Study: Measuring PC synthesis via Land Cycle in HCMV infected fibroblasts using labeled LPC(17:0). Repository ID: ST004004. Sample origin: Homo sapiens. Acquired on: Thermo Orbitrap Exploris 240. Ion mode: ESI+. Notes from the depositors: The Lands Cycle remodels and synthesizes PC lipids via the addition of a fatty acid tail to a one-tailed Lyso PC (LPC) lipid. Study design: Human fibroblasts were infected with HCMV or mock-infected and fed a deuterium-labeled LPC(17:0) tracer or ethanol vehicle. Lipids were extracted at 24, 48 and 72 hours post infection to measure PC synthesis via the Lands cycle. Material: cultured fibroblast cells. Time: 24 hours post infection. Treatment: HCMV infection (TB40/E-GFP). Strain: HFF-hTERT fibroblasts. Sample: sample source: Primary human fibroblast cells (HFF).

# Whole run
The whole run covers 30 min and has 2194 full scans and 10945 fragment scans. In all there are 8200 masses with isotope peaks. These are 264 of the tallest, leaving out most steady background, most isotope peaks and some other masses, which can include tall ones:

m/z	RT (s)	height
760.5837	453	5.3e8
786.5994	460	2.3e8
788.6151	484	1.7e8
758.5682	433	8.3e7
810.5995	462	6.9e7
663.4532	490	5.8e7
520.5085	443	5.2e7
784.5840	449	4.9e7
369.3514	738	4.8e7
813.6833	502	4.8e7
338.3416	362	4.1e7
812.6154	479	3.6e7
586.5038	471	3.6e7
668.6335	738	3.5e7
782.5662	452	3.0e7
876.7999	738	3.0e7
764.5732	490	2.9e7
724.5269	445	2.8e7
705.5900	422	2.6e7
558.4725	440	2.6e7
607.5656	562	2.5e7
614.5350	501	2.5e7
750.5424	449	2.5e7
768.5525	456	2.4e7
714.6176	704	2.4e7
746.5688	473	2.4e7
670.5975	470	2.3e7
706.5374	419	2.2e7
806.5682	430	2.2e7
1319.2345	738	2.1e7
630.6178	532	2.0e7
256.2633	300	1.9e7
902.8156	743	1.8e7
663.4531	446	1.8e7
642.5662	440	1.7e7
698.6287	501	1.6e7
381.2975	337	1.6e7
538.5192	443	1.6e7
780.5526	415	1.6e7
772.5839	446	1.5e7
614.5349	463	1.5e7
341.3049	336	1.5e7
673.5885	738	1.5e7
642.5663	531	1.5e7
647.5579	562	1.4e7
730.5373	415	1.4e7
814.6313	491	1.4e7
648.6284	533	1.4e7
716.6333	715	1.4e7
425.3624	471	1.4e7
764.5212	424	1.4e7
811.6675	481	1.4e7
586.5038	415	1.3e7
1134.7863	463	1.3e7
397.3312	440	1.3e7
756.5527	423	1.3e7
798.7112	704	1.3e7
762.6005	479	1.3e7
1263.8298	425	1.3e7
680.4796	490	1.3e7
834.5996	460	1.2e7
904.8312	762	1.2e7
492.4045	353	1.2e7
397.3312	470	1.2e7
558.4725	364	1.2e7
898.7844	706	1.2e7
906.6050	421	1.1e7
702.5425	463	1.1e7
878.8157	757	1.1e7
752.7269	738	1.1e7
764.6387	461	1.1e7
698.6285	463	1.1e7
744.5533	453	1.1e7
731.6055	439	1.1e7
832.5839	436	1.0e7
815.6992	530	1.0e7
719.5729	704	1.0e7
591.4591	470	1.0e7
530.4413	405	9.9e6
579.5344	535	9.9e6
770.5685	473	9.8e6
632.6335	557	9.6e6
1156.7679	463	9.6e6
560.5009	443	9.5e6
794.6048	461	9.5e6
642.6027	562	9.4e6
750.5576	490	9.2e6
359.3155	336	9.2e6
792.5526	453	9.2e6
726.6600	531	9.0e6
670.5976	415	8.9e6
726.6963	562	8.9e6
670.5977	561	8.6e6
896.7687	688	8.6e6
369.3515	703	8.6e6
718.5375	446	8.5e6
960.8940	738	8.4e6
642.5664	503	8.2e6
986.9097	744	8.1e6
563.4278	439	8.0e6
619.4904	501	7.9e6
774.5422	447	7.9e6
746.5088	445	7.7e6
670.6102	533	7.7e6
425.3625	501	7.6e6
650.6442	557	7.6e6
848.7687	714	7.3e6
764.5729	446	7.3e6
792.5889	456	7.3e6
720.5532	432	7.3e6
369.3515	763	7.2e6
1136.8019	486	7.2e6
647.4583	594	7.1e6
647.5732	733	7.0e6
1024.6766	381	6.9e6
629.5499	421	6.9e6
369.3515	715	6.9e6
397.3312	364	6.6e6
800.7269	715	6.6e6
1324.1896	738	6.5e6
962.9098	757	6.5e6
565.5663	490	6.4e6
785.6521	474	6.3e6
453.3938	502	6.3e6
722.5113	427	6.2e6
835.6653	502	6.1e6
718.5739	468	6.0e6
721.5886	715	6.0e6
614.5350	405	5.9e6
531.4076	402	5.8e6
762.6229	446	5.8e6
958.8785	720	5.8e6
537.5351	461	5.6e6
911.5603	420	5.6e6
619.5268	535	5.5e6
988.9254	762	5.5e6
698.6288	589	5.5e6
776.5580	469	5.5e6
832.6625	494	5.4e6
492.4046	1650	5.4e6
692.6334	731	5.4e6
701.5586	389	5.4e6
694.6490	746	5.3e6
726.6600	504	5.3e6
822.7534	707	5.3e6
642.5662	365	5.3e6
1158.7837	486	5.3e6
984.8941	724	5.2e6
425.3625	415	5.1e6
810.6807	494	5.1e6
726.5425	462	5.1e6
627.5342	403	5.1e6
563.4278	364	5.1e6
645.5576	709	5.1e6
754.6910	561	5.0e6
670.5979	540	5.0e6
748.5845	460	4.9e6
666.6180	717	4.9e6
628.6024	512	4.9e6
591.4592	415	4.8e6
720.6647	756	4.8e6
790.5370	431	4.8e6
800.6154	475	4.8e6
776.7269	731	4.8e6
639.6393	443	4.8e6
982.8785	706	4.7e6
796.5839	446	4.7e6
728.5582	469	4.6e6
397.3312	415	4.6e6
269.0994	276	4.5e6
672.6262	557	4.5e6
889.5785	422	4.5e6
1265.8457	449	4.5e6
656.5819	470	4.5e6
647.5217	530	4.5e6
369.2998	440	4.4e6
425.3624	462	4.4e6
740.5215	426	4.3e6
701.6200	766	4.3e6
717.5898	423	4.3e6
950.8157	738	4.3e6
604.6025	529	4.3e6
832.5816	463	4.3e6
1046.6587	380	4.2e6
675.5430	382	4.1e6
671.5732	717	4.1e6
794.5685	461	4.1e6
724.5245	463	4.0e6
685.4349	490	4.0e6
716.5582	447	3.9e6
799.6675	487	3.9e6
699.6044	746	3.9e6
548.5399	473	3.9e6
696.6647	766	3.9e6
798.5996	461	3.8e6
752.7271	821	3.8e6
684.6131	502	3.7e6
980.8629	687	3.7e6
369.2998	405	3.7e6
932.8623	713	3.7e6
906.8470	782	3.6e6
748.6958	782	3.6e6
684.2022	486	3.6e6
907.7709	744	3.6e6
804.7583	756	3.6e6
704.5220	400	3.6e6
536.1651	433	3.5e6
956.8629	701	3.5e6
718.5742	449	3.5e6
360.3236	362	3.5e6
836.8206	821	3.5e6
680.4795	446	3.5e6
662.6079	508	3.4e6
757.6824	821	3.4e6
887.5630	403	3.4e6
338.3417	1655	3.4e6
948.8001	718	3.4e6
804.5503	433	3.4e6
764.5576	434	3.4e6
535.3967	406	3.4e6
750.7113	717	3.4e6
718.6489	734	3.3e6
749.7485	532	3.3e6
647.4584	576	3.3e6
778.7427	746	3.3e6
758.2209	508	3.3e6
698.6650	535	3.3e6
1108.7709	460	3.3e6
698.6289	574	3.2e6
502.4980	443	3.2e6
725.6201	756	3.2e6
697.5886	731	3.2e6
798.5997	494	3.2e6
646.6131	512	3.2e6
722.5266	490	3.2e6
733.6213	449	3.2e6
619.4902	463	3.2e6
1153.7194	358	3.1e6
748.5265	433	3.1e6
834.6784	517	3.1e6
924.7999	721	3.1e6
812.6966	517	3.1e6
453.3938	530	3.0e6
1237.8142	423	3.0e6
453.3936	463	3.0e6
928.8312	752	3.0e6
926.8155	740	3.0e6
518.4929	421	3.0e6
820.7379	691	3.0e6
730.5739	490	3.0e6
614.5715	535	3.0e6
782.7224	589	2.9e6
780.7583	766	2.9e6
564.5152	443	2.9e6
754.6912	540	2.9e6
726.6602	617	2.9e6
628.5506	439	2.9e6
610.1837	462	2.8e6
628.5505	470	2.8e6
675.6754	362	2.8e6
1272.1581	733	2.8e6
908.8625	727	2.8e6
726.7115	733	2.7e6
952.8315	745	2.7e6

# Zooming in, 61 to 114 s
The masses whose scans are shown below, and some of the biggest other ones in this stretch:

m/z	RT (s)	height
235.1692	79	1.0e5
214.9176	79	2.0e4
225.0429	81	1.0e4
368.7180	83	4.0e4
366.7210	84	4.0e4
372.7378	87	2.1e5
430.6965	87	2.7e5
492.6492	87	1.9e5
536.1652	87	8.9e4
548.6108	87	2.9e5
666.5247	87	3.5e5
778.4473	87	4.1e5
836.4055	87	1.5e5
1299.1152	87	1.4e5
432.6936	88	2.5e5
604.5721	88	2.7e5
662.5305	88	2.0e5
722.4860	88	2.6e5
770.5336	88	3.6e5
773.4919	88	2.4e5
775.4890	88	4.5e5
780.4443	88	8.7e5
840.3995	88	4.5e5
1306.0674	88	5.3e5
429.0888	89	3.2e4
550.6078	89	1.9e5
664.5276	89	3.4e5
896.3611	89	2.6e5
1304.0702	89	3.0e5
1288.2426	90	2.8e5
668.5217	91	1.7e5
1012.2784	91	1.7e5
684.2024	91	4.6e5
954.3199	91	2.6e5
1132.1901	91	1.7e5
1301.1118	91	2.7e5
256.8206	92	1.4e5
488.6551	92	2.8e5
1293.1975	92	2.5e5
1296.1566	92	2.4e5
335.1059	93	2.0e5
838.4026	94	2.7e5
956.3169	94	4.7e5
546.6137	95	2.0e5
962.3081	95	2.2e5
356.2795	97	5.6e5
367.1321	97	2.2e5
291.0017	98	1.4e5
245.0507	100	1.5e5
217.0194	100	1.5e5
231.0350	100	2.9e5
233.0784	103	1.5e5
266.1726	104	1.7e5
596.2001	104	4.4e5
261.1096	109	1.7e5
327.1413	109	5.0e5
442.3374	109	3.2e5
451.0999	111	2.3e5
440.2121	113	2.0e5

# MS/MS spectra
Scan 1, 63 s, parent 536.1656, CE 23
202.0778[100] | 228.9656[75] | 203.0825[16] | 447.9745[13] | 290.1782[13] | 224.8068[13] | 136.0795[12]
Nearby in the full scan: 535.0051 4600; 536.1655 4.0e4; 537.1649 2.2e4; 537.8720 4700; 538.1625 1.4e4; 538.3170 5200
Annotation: Reads as siloxane background ion. A better scan would help confirm this.

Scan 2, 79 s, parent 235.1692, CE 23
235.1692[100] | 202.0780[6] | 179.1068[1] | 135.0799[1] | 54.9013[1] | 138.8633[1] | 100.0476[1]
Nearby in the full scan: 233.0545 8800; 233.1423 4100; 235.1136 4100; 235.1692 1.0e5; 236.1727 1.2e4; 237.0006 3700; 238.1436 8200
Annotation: Best ion formula, uncertain: C15H23O2+.

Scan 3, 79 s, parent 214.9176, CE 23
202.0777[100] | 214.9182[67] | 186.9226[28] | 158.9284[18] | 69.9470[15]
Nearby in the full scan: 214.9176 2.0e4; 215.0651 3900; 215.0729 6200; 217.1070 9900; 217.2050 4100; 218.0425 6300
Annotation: Best ion formula, uncertain: C5HClNaO4S+. A better scan would help confirm this.

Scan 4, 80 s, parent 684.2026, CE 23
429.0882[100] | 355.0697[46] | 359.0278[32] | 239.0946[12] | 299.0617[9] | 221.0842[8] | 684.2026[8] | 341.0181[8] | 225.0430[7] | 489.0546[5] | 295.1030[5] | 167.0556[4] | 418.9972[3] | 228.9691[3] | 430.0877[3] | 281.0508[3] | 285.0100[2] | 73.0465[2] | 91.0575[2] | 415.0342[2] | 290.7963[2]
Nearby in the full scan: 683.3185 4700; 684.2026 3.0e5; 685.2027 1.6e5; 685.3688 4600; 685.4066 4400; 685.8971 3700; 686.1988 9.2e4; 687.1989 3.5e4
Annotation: Reads as siloxane background ion.

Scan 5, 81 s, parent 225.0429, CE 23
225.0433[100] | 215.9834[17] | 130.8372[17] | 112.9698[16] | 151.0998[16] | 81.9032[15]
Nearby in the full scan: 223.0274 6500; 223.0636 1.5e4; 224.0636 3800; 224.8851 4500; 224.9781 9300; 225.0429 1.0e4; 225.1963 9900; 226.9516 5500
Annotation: Reads as inorganic or metal-containing ion. The spectrum may be mixed.

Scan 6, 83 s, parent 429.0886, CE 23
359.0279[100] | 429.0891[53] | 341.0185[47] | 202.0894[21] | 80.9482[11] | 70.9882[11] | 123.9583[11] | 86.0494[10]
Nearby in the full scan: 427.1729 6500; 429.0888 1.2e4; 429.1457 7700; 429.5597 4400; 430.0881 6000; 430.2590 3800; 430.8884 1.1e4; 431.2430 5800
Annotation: Reads as siloxane background ion. A better scan would help confirm this. The spectrum may be mixed.

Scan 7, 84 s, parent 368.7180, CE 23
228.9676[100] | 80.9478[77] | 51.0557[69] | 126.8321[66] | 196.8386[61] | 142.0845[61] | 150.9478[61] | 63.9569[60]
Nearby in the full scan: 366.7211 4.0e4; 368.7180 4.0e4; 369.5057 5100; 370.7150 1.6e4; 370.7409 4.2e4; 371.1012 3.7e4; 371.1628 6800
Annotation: Reads as inorganic or metal-containing ion.

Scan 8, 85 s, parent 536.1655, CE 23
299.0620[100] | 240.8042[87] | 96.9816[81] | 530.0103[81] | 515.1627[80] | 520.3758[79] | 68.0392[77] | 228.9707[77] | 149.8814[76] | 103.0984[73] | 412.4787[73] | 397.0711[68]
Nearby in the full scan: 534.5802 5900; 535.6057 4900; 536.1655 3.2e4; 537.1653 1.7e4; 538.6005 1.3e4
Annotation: Reads as siloxane background ion. A better scan would help confirm this.

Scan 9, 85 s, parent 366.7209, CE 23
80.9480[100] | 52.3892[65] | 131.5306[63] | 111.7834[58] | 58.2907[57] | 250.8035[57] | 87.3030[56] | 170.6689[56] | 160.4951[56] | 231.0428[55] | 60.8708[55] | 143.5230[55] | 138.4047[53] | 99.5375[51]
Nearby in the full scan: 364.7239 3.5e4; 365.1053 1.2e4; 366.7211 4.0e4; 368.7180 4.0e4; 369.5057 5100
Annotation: Reads as inorganic or metal-containing ion. A better scan would help confirm this.

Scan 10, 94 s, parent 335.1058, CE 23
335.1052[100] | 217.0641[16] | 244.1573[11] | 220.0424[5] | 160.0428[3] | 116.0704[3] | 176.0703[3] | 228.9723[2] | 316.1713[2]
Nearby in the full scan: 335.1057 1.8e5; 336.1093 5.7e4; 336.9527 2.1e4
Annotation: [M+H]+ of C16H18N2O4S; a weak lead is Penicillin G, CC1(C)SC2C(NC(=O)Cc3ccccc3)C(=O)N2C1C(=O)O or something close to it.
Annotated peaks: m/z 335.1052 C16H19N2O4S+ precursor | m/z 220.0424 C11H10NO2S+ | m/z 217.0641 C8H13N2O3S+ | m/z 176.0703 C10H10NO2+ | m/z 160.0428 C6H10NO2S+ | m/z 116.0704 C5H10NO2+

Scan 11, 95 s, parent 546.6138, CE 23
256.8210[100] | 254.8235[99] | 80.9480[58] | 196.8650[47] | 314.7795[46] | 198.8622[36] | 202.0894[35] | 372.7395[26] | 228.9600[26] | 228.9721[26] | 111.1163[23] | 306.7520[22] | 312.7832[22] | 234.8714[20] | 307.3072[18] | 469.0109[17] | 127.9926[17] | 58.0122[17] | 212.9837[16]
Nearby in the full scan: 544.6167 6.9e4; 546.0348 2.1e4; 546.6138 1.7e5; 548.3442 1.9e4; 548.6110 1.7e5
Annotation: Reads as inorganic or metal-containing ion.

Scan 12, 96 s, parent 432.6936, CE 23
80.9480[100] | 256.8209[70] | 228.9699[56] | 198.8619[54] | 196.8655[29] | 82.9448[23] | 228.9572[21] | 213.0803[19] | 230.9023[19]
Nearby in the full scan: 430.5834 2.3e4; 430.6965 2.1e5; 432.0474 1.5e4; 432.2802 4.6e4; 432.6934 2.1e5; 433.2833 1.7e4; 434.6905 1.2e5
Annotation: Reads as inorganic or metal-containing ion.

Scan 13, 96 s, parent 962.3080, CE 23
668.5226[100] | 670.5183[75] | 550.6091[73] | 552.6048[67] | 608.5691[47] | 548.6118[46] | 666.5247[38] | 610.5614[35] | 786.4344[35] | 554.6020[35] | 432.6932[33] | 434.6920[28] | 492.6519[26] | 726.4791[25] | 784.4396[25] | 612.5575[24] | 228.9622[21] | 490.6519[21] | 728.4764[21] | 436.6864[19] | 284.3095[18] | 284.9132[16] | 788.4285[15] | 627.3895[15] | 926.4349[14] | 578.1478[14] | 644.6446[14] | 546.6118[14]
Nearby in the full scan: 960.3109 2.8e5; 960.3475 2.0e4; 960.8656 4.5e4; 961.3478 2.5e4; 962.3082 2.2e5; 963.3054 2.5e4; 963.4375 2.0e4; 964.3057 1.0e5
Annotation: Best ion formula, uncertain: C48H52NO20+. This ion alone may not settle the call. Some main peaks are unassigned, so the spectrum may be mixed.

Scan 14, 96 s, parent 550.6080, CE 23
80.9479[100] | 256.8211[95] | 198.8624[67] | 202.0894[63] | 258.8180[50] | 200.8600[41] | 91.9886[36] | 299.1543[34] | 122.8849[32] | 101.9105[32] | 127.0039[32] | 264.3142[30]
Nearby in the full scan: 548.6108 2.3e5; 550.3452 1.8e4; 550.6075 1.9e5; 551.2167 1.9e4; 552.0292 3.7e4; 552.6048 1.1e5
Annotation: Reads as inorganic or metal-containing ion.

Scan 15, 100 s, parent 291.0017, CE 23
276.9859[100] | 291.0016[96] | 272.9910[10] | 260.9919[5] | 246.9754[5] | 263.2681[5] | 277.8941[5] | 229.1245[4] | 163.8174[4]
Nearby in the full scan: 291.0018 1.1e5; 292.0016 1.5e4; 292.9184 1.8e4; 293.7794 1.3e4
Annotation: Reads as inorganic or metal-containing ion.

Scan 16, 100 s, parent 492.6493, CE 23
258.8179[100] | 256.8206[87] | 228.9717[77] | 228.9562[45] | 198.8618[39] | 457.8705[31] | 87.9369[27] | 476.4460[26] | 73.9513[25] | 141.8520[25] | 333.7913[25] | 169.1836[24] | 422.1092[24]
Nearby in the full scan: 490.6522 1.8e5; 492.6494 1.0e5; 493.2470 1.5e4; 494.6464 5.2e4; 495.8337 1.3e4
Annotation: Reads as inorganic or metal-containing ion.

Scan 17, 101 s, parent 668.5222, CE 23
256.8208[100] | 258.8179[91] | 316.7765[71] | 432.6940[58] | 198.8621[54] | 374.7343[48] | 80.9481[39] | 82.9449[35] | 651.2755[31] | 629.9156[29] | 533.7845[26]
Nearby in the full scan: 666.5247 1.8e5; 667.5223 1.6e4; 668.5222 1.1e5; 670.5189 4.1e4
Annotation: Reads as inorganic or metal-containing ion.

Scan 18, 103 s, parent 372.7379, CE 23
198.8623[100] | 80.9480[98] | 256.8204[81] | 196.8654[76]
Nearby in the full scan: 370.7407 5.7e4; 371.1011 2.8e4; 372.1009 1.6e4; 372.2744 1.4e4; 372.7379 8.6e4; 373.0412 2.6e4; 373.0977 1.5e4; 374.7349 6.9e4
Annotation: Reads as inorganic or metal-containing ion.

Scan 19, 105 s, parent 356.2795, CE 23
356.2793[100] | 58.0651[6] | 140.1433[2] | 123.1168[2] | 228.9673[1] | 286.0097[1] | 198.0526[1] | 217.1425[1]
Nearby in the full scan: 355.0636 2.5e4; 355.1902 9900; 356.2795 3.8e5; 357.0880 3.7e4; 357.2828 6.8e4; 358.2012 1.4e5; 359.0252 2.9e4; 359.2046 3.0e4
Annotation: Ion C20H38NO4+, likely [M+H]+ of C20H37NO4; structure open.
Annotated peaks: m/z 356.2793 C20H38NO4+ precursor | m/z 217.1425 C11H21O4+ | m/z 140.1433 C9H18N+ | m/z 123.1168 C9H15+ | m/z 58.0651 C3H8N+

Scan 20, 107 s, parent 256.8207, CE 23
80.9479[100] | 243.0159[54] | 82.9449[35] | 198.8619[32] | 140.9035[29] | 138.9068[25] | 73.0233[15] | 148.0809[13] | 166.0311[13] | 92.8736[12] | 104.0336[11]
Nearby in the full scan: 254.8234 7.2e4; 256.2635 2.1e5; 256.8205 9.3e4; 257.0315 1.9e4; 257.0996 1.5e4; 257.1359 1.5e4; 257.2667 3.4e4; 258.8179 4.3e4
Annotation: Reads as inorganic or metal-containing ion. The spectrum may be mixed.

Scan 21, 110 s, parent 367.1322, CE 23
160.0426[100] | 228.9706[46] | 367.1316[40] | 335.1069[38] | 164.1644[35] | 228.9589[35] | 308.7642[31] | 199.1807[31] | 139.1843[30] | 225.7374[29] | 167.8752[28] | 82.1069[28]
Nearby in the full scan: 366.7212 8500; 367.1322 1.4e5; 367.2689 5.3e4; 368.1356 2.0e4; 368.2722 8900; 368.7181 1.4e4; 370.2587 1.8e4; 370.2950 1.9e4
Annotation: The ion is C17H23N2O5S+. A better scan would help confirm this. Some main peaks are unassigned, so the spectrum may be mixed.

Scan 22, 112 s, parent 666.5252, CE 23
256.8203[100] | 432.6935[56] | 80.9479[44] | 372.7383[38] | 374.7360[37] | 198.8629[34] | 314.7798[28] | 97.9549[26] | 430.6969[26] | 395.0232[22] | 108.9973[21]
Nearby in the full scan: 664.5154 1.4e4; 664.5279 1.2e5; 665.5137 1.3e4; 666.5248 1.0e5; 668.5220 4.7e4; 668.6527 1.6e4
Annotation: Reads as inorganic or metal-containing ion.

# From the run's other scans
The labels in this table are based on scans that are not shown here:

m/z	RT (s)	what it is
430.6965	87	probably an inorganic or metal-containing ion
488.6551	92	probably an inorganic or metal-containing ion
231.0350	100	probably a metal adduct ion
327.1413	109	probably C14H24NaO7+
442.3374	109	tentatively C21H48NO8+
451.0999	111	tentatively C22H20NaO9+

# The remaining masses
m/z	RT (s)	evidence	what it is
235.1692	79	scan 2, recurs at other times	tentatively C15H23O2+ (perhaps background, or a peak's tail)
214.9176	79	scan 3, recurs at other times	tentatively C5HClNaO4S+ (perhaps background, or a peak's tail)
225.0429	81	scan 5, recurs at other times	probably an inorganic or metal-containing ion (perhaps background, or a peak's tail)
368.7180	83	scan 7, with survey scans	probably an isotope peak of 366.7210
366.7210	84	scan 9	probably an inorganic or metal-containing ion
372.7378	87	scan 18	probably an inorganic or metal-containing ion
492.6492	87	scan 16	probably an inorganic or metal-containing ion
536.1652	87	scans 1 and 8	probably a siloxane background ion
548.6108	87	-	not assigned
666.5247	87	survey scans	probably an isotope peak of 664.5276
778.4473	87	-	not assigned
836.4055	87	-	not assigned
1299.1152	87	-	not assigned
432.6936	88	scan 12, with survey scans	probably an isotope peak of 430.6965
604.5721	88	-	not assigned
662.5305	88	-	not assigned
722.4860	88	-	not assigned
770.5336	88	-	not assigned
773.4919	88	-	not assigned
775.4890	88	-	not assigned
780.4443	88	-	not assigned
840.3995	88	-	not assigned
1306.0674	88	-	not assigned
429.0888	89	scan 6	probably a siloxane background ion
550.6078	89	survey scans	probably an isotope peak of 548.6108
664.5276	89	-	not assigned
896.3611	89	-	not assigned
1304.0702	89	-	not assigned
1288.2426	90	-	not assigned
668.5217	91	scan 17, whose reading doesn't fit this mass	not assigned
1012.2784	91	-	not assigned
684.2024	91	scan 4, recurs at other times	probably a siloxane background ion (perhaps background, or a peak's tail)
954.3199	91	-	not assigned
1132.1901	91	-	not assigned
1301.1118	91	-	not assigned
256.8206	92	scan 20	probably an inorganic or metal-containing ion
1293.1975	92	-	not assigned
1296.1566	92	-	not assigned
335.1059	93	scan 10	tentatively Penicillin G or an isomer, C16H18N2O4S [M+H]+
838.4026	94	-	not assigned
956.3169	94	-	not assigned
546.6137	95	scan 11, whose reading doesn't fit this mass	not assigned
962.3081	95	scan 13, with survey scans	probably an isotope peak of 960.3110, and not the ion that its scan alone suggests
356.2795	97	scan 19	probably C20H37NO4 [M+H]+
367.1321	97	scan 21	probably C17H23N2O5S+ (the spectrum may be mixed)
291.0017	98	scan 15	probably an inorganic or metal-containing ion
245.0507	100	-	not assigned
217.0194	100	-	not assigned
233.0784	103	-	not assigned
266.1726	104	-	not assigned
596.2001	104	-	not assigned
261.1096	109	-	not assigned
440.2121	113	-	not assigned